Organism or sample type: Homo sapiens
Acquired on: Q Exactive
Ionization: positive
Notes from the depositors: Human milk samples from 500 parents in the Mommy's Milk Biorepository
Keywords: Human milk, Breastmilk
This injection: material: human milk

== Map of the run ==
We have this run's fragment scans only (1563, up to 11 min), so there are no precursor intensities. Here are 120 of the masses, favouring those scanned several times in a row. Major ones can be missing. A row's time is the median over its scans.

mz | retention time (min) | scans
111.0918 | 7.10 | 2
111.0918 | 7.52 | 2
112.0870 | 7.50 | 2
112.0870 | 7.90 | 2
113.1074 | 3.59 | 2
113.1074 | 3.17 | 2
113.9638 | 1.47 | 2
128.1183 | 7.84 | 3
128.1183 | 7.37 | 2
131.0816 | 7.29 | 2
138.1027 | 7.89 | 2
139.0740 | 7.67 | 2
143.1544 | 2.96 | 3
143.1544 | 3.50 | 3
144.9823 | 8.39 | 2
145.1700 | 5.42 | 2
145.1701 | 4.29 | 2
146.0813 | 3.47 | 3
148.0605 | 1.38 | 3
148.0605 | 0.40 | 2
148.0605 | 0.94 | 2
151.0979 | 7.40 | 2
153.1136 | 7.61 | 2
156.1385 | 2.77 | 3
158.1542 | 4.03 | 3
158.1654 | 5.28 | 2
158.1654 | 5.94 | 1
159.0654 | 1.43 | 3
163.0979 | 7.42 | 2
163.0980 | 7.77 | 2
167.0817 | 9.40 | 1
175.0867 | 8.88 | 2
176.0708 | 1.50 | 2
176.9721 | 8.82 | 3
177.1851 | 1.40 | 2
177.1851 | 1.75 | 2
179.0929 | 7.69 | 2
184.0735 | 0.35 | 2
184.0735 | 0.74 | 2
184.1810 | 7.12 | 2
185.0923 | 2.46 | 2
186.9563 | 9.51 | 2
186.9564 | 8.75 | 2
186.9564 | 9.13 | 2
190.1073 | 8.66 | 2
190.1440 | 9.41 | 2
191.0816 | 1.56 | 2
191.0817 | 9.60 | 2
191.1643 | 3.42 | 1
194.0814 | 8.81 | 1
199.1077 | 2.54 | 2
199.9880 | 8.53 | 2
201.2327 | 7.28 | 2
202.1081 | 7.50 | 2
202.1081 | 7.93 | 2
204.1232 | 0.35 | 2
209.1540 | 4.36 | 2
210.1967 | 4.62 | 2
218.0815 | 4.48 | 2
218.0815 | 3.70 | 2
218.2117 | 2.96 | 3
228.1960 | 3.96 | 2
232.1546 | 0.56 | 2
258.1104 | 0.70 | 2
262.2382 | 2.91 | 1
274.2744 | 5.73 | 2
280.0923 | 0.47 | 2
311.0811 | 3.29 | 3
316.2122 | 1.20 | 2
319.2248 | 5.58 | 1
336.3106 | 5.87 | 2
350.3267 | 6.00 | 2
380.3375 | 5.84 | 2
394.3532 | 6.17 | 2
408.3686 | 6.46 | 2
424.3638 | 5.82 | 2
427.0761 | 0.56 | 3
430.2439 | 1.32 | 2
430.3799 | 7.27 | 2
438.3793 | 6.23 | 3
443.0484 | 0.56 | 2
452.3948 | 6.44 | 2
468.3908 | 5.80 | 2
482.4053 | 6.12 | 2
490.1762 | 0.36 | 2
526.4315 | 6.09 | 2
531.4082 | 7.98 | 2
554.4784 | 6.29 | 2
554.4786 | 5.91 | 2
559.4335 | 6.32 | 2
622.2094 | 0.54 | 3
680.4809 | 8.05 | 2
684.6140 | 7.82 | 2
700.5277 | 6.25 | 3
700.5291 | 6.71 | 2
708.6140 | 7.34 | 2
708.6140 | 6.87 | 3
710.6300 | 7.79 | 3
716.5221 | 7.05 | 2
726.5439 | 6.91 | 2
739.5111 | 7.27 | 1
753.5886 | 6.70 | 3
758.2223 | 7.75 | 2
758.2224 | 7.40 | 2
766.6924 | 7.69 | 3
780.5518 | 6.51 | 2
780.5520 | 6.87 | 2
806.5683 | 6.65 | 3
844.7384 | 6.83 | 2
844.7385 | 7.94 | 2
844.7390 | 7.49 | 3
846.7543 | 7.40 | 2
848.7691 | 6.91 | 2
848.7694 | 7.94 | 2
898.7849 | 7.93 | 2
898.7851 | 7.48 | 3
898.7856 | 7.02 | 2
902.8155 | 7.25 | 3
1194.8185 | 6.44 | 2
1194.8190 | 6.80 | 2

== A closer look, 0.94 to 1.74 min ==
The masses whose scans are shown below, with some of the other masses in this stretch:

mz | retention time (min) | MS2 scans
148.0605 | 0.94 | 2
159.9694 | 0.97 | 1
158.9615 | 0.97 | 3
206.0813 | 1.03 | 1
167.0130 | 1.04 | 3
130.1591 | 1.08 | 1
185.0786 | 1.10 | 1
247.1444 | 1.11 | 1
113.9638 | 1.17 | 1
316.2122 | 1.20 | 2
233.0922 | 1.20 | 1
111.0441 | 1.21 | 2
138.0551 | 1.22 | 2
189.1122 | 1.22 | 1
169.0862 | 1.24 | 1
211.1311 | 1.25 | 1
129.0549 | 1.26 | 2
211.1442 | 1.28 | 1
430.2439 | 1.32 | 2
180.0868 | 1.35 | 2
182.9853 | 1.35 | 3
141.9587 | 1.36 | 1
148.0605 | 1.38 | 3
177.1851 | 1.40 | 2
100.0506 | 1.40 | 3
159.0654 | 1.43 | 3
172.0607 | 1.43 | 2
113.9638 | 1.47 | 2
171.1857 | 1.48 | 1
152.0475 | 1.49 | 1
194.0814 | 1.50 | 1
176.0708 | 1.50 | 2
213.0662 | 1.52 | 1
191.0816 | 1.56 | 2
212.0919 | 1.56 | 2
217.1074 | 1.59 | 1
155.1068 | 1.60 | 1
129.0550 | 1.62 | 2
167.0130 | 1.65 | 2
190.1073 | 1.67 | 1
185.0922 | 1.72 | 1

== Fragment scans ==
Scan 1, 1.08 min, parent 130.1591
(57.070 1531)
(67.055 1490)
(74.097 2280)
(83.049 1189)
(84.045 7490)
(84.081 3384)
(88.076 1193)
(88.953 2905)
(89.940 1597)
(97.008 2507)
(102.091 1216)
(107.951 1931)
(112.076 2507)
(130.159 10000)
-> Best ion formula, uncertain: C8H20N+. Much of the strong signal is not assigned to this ion.

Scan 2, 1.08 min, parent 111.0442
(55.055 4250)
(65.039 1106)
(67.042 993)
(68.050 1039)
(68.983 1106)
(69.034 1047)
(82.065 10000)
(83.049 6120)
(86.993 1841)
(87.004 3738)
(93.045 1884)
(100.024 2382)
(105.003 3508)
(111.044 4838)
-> C6H7O2+; most likely C6H6O2 as [M+H]+. No structure assigned.

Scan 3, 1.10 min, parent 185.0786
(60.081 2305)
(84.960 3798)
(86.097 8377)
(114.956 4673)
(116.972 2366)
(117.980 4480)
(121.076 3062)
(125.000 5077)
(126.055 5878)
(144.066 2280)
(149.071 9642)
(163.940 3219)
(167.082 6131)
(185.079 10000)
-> Fragments with one fitting formula: 144.066 C6H10NO3+, 126.055 C6H8NO2+, 121.076 C7H9N2+.

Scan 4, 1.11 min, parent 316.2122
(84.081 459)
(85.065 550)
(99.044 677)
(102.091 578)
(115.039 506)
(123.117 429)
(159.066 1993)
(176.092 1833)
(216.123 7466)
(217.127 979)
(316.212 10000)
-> [M+H]+ of C16H29NO5; best candidate, uncertain: COC(=O)CCC(=O)OCCN1C(C)(C)CC(O)CC1(C)C.
Ranked candidates for C16H29NO5 [M+H]+:
- COC(=O)CCC(=O)OCCN1C(C)(C)CC(O)CC1(C)C, p=0.64
- C=C(CC(=O)OC)OOCCN1C(C)(C)CC(O)CC1(C)C, p=0.06
- COC(=O)CCC(=O)OCCN1C(C)(C)CCC(O)C1(C)C, p=0.03
- other, p=0.27
Peak formulas, by exact mass:
- 316.212: C16H30NO5+ precursor
- 216.123: C10H18NO4+
- 176.092: C7H14NO4+
- 159.066: C7H11O4+
- 123.117: C9H15+
- 115.039: C5H7O3+
- 102.091: C5H12NO+
- 99.044: C5H7O2+
- 85.065: C5H9O+
- 84.081: C5H10N+

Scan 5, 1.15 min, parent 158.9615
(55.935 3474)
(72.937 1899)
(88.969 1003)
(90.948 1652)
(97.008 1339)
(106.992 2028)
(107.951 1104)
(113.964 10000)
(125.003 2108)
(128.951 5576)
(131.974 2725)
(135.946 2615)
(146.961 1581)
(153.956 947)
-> Reads as salt cluster ion.

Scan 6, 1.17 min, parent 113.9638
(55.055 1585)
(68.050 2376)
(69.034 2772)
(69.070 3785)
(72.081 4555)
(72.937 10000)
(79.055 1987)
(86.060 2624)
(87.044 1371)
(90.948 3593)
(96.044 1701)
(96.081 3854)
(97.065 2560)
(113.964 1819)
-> Probably not a sample metabolite as such: iron adduct ion, FeC2H4NO+. A better scan would help confirm this.

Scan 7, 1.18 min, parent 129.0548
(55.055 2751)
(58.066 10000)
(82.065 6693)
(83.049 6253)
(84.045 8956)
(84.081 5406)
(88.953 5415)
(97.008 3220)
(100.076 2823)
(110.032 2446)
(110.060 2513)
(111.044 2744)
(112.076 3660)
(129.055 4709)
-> Neutral losses: H2O to 111.044, CH2O2 to 83.049, C2H2O3 to 55.055. Fragments with one fitting formula: 111.044 C6H7O2+, 84.045 C4H6NO+, 83.049 C5H7O+.

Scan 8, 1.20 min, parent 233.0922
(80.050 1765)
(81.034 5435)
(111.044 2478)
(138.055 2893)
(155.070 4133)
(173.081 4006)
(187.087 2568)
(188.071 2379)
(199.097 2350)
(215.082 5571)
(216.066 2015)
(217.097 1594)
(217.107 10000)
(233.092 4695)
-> The ion is C12H13N2O3+.
Peak formulas, by exact mass:
- 233.092: C12H13N2O3+ precursor
- 216.066: C12H10NO3+
- 215.082: C12H11N2O2+
- 188.071: C11H10NO2+
- 187.087: C11H11N2O+
- 155.070: C8H11O3+
- 138.055: C7H8NO2+
- 111.044: C6H7O2+
- 81.034: C5H5O+
- 80.050: C5H6N+

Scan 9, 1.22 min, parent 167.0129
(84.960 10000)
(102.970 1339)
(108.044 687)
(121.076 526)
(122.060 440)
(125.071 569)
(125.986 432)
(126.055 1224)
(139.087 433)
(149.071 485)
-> Probably not a sample metabolite as such: calcium adduct ion, CaC5H7N2O2+.

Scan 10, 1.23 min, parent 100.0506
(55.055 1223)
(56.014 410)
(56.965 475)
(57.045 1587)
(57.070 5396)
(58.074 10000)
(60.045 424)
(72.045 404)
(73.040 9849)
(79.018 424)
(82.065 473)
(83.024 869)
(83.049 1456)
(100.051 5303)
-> C3H6N3O+; most likely C3H5N3O as [M+H]+. No structure assigned.

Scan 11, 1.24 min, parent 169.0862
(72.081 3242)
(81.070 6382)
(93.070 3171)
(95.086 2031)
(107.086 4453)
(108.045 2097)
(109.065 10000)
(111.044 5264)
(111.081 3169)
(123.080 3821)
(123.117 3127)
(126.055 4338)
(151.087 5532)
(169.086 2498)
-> C9H13O3+; most likely C9H12O3 as [M+H]+. No structure assigned.
Peak formulas, by exact mass:
- 169.086: C9H13O3+ precursor
- 123.080: C8H11O+
- 111.081: C7H11O+
- 111.044: C6H7O2+
- 109.065: C7H9O+
- 107.086: C8H11+
- 95.086: C7H11+
- 93.070: C7H9+
- 81.070: C6H9+

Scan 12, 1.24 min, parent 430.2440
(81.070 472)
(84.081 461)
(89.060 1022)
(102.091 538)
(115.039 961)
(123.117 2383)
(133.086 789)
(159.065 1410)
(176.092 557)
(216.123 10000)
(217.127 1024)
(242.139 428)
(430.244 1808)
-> Likely COC(=O)CCC(=O)OCCN1C(C)(C)CC(OC(=O)CCC(=O)OC)CC1(C)C (C21H35NO8, [M+H]+).
Ranked candidates for C21H35NO8 [M+H]+:
- COC(=O)CCC(=O)OCCN1C(C)(C)CC(OC(=O)CCC(=O)OC)CC1(C)C, p=0.77
- other, p=0.23
Peak formulas, by exact mass:
- 430.244: C21H36NO8+ precursor
- 242.139: C12H20NO4+
- 216.123: C10H18NO4+
- 176.092: C7H14NO4+
- 159.065: C7H11O4+
- 133.086: C6H13O3+
- 123.117: C9H15+
- 115.039: C5H7O3+
- 102.091: C5H12NO+
- 89.060: C4H9O2+
- 84.081: C5H10N+ tetrahydropyridinium (piperidine type)
- 81.070: C6H9+

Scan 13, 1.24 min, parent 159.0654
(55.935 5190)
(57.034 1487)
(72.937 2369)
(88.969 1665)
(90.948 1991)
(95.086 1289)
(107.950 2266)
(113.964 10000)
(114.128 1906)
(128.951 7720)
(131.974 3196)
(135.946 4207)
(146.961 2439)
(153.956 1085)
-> The ion is C7H11O4+. May be an in-source fragment. Much of the strong signal is not assigned to this ion.

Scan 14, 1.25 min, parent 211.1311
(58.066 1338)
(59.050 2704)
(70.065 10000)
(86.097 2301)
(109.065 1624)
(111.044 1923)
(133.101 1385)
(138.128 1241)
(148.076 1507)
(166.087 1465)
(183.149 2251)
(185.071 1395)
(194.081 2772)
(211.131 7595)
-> Fragments with one fitting formula: 166.087 C9H12NO2+, 138.128 C9H16N+, 133.101 C10H13+, 109.065 C7H9O+, 86.097 C5H12N+, 58.066 C3H8N+.

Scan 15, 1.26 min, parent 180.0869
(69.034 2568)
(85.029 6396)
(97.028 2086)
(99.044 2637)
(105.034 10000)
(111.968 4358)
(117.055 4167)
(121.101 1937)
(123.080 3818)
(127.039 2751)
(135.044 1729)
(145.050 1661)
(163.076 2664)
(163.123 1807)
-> C6H14NO5+; most likely C6H10O5 as [M+NH4]+. No structure assigned. Much of the strong signal is not assigned to this ion.

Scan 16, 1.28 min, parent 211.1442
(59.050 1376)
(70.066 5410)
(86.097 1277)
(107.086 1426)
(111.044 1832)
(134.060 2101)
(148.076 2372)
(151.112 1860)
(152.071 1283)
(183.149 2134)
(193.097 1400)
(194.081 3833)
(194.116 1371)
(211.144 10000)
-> Best ion formula, uncertain: C11H19N2O2+.
Peak formulas, by exact mass:
- 211.144: C11H19N2O2+ precursor
- 183.149: C10H19N2O+
- 152.071: C8H10NO2+
- 151.112: C10H15O+
- 148.076: C9H10NO+
- 134.060: C8H8NO+
- 111.044: C6H7O2+
- 107.086: C8H11+
- 86.097: C5H12N+
- 70.066: C4H8N+
- 59.050: C3H7O+

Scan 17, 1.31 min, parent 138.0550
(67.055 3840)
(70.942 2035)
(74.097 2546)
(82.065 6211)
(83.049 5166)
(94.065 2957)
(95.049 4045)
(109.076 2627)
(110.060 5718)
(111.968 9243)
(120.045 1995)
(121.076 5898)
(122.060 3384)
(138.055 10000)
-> The ion is C7H8NO2+.
Peak formulas, by exact mass:
- 138.055: C7H8NO2+ precursor
- 120.045: C7H6NO+
- 110.060: C6H8NO+
- 95.049: C6H7O+
- 94.065: C6H8N+
- 83.049: C5H7O+
- 82.065: C5H8N+
- 67.055: C5H7+

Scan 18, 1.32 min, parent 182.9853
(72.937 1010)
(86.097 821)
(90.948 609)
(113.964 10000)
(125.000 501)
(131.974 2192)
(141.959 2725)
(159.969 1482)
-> Reads as inorganic or metal-containing ion.

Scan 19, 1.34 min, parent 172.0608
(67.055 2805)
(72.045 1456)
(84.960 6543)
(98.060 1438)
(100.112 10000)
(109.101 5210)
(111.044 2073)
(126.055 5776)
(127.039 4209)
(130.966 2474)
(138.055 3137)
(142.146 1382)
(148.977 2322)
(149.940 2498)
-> The ion is C7H10NO4+. A better scan would help confirm this.

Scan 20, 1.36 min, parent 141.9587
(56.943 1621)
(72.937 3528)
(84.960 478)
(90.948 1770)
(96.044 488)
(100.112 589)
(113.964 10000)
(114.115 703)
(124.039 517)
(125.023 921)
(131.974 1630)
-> Reads as inorganic or metal-containing ion.

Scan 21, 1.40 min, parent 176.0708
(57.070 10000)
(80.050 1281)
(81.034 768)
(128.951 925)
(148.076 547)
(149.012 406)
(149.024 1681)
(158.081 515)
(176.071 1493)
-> Best ion formula, uncertain: C10H10NO2+. May be an in-source fragment.

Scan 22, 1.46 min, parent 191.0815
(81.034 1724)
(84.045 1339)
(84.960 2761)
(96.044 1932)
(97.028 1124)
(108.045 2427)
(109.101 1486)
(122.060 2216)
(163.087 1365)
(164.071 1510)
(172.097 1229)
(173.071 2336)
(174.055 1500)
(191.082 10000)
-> The ion is C10H11N2O2+. A better scan would help confirm this.
Peak formulas, by exact mass:
- 191.082: C10H11N2O2+ precursor
- 174.055: C10H8NO2+
- 173.071: C10H9N2O+
- 164.071: C9H10NO2+
- 163.087: C9H11N2O+
- 122.060: C7H8NO+
- 108.045: C6H6NO+
- 97.028: C5H5O2+
- 96.044: C5H6NO+
- 84.045: C4H6NO+
- 81.034: C5H5O+

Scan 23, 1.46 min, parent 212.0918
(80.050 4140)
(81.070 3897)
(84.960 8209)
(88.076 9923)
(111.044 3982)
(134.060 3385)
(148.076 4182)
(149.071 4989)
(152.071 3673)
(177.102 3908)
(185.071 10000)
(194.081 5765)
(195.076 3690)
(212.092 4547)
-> Neutral losses: H2O to 194.081, C2H4O2 to 152.071, CH2O2 + H2O to 148.076, C5H8O4 to 80.050. Fragments with one fitting formula: 152.071 C8H10NO2+, 134.060 C8H8NO+, 111.044 C6H7O2+, 88.076 C4H10NO+, 81.070 C6H9+, 80.050 C5H6N+.

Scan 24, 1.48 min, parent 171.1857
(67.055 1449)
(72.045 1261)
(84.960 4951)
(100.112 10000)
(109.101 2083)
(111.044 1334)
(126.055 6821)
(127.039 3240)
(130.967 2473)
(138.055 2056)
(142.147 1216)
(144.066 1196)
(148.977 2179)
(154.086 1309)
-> C10H23N2+; most likely C10H22N2 as [M+H]+. No structure assigned. Much of the strong signal is not assigned to this ion.

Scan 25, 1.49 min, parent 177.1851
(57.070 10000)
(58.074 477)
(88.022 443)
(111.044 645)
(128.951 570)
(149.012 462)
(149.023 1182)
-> Best ion formula, uncertain: C10H25O2+.
Peak formulas, by exact mass:
- 57.070: C4H9+

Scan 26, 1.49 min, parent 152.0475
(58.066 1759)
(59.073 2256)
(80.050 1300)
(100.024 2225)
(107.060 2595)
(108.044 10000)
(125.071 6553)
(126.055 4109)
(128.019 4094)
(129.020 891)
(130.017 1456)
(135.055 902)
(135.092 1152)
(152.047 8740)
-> Fragments with one fitting formula: 108.044 C6H6NO+, 80.050 C5H6N+, 58.066 C3H8N+.

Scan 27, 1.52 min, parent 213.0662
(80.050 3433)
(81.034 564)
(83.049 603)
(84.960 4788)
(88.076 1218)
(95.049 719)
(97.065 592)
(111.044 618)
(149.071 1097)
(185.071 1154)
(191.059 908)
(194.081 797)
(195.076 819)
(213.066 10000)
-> The ion is C12H9N2O2+. A better scan would help confirm this.

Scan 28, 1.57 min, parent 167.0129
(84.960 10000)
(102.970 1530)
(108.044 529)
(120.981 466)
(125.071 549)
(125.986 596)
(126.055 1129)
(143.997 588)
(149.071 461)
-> Probably not a sample metabolite as such: calcium adduct ion, CaC5H7N2O2+.

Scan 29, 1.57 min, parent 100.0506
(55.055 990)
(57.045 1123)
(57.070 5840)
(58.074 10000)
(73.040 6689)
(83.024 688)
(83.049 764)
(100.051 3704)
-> C3H6N3O+; most likely C3H5N3O as [M+H]+. No structure assigned. Much of the strong signal is not assigned to this ion.

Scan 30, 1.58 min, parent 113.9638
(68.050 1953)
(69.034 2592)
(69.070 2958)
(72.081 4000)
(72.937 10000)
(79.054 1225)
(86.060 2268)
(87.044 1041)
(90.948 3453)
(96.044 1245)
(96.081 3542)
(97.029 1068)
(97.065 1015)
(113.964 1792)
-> Probably not a sample metabolite as such: iron adduct ion, FeC2H4NO+. A better scan would help confirm this.

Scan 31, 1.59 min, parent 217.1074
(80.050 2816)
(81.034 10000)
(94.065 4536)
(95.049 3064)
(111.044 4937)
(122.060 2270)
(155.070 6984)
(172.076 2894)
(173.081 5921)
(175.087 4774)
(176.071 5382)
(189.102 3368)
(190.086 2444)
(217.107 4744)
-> Best ion formula, uncertain: C10H17O5+. A better scan would help confirm this.

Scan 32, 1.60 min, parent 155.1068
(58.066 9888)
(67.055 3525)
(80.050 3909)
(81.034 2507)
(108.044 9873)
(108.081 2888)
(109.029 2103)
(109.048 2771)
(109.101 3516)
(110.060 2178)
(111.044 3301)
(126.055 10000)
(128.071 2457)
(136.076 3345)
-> C9H15O2+; most likely C9H14O2 as [M+H]+. No structure assigned. Much of the strong signal is not assigned to this ion.

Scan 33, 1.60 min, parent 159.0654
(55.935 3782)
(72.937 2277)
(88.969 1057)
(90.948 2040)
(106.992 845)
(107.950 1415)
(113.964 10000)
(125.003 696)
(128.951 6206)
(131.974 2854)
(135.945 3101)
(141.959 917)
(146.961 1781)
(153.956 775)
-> The ion is C7H11O4+. May be an in-source fragment. Much of the strong signal is not assigned to this ion.

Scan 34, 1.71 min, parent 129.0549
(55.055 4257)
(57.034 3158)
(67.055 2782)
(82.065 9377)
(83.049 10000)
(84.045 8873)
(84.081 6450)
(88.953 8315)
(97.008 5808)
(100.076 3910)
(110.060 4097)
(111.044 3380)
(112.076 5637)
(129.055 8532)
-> Neutral losses: H2O to 111.044, CH2O2 to 83.049, C2H2O3 to 55.055. Fragments with one fitting formula: 111.044 C6H7O2+, 84.045 C4H6NO+, 83.049 C5H7O+, 67.055 C5H7+.

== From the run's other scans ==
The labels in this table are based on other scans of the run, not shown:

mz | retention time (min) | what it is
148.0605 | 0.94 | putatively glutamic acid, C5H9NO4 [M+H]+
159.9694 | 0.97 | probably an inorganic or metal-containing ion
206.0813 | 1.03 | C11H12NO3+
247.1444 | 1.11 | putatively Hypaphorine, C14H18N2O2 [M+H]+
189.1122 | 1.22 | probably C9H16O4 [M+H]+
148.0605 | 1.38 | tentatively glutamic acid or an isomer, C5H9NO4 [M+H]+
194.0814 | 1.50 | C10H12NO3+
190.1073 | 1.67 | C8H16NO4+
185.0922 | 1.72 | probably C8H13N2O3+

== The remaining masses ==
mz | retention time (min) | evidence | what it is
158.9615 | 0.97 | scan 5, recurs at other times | probably a salt cluster ion (perhaps background, or a peak's tail)
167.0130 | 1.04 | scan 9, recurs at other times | probably a calcium adduct ion (perhaps background, or a peak's tail)
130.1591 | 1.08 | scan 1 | tentatively C8H20N+ (the spectrum may be mixed)
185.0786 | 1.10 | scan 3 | unlabelled
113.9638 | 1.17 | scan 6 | probably an iron adduct ion
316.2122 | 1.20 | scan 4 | tentatively COC(=O)CCC(=O)OCCN1C(C)(C)CC(O)CC1(C)C, C16H29NO5 [M+H]+, usually a lab contaminant
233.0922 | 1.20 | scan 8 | C12H13N2O3+
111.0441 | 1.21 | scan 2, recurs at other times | probably C6H6O2 [M+H]+ (perhaps background, or a peak's tail)
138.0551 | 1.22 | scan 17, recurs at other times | C7H8NO2+ (perhaps background, or a peak's tail)
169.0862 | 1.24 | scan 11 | probably C9H12O3 [M+H]+
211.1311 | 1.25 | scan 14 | unlabelled
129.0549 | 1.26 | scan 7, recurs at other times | unlabelled (perhaps background, or a peak's tail)
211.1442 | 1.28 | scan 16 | tentatively C11H19N2O2+
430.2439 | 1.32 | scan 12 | likely COC(=O)CCC(=O)OCCN1C(C)(C)CC(OC(=O)CCC(=O)OC)CC1(C)C, C21H35NO8 [M+H]+, usually a lab contaminant
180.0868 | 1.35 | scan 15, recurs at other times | probably C6H10O5 [M+NH4]+ (the spectrum may be mixed) (perhaps background, or a peak's tail)
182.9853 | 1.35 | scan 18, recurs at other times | probably an inorganic or metal-containing ion (perhaps background, or a peak's tail)
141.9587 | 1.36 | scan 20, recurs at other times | probably an inorganic or metal-containing ion (perhaps background, or a peak's tail)
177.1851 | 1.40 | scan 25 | tentatively C10H25O2+
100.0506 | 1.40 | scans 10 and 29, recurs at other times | probably C3H5N3O [M+H]+ (perhaps background, or a peak's tail)
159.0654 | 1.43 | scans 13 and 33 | probably C7H11O4+ (the spectrum may be mixed)
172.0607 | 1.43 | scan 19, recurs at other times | probably C7H10NO4+ (perhaps background, or a peak's tail)
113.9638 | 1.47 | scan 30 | probably an iron adduct ion
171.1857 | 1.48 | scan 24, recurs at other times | probably C10H22N2 [M+H]+ (the spectrum may be mixed) (perhaps background, or a peak's tail)
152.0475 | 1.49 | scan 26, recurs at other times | unlabelled (perhaps background, or a peak's tail)
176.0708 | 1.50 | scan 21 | tentatively C10H10NO2+
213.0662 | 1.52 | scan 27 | probably C12H9N2O2+
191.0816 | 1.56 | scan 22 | probably C10H11N2O2+
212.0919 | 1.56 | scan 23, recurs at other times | unlabelled (perhaps background, or a peak's tail)
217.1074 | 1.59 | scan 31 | tentatively C10H17O5+
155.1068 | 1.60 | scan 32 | probably C9H14O2 [M+H]+ (the spectrum may be mixed)
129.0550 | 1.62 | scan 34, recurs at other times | unlabelled (perhaps background, or a peak's tail)
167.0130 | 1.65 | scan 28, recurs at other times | probably a calcium adduct ion (perhaps background, or a peak's tail)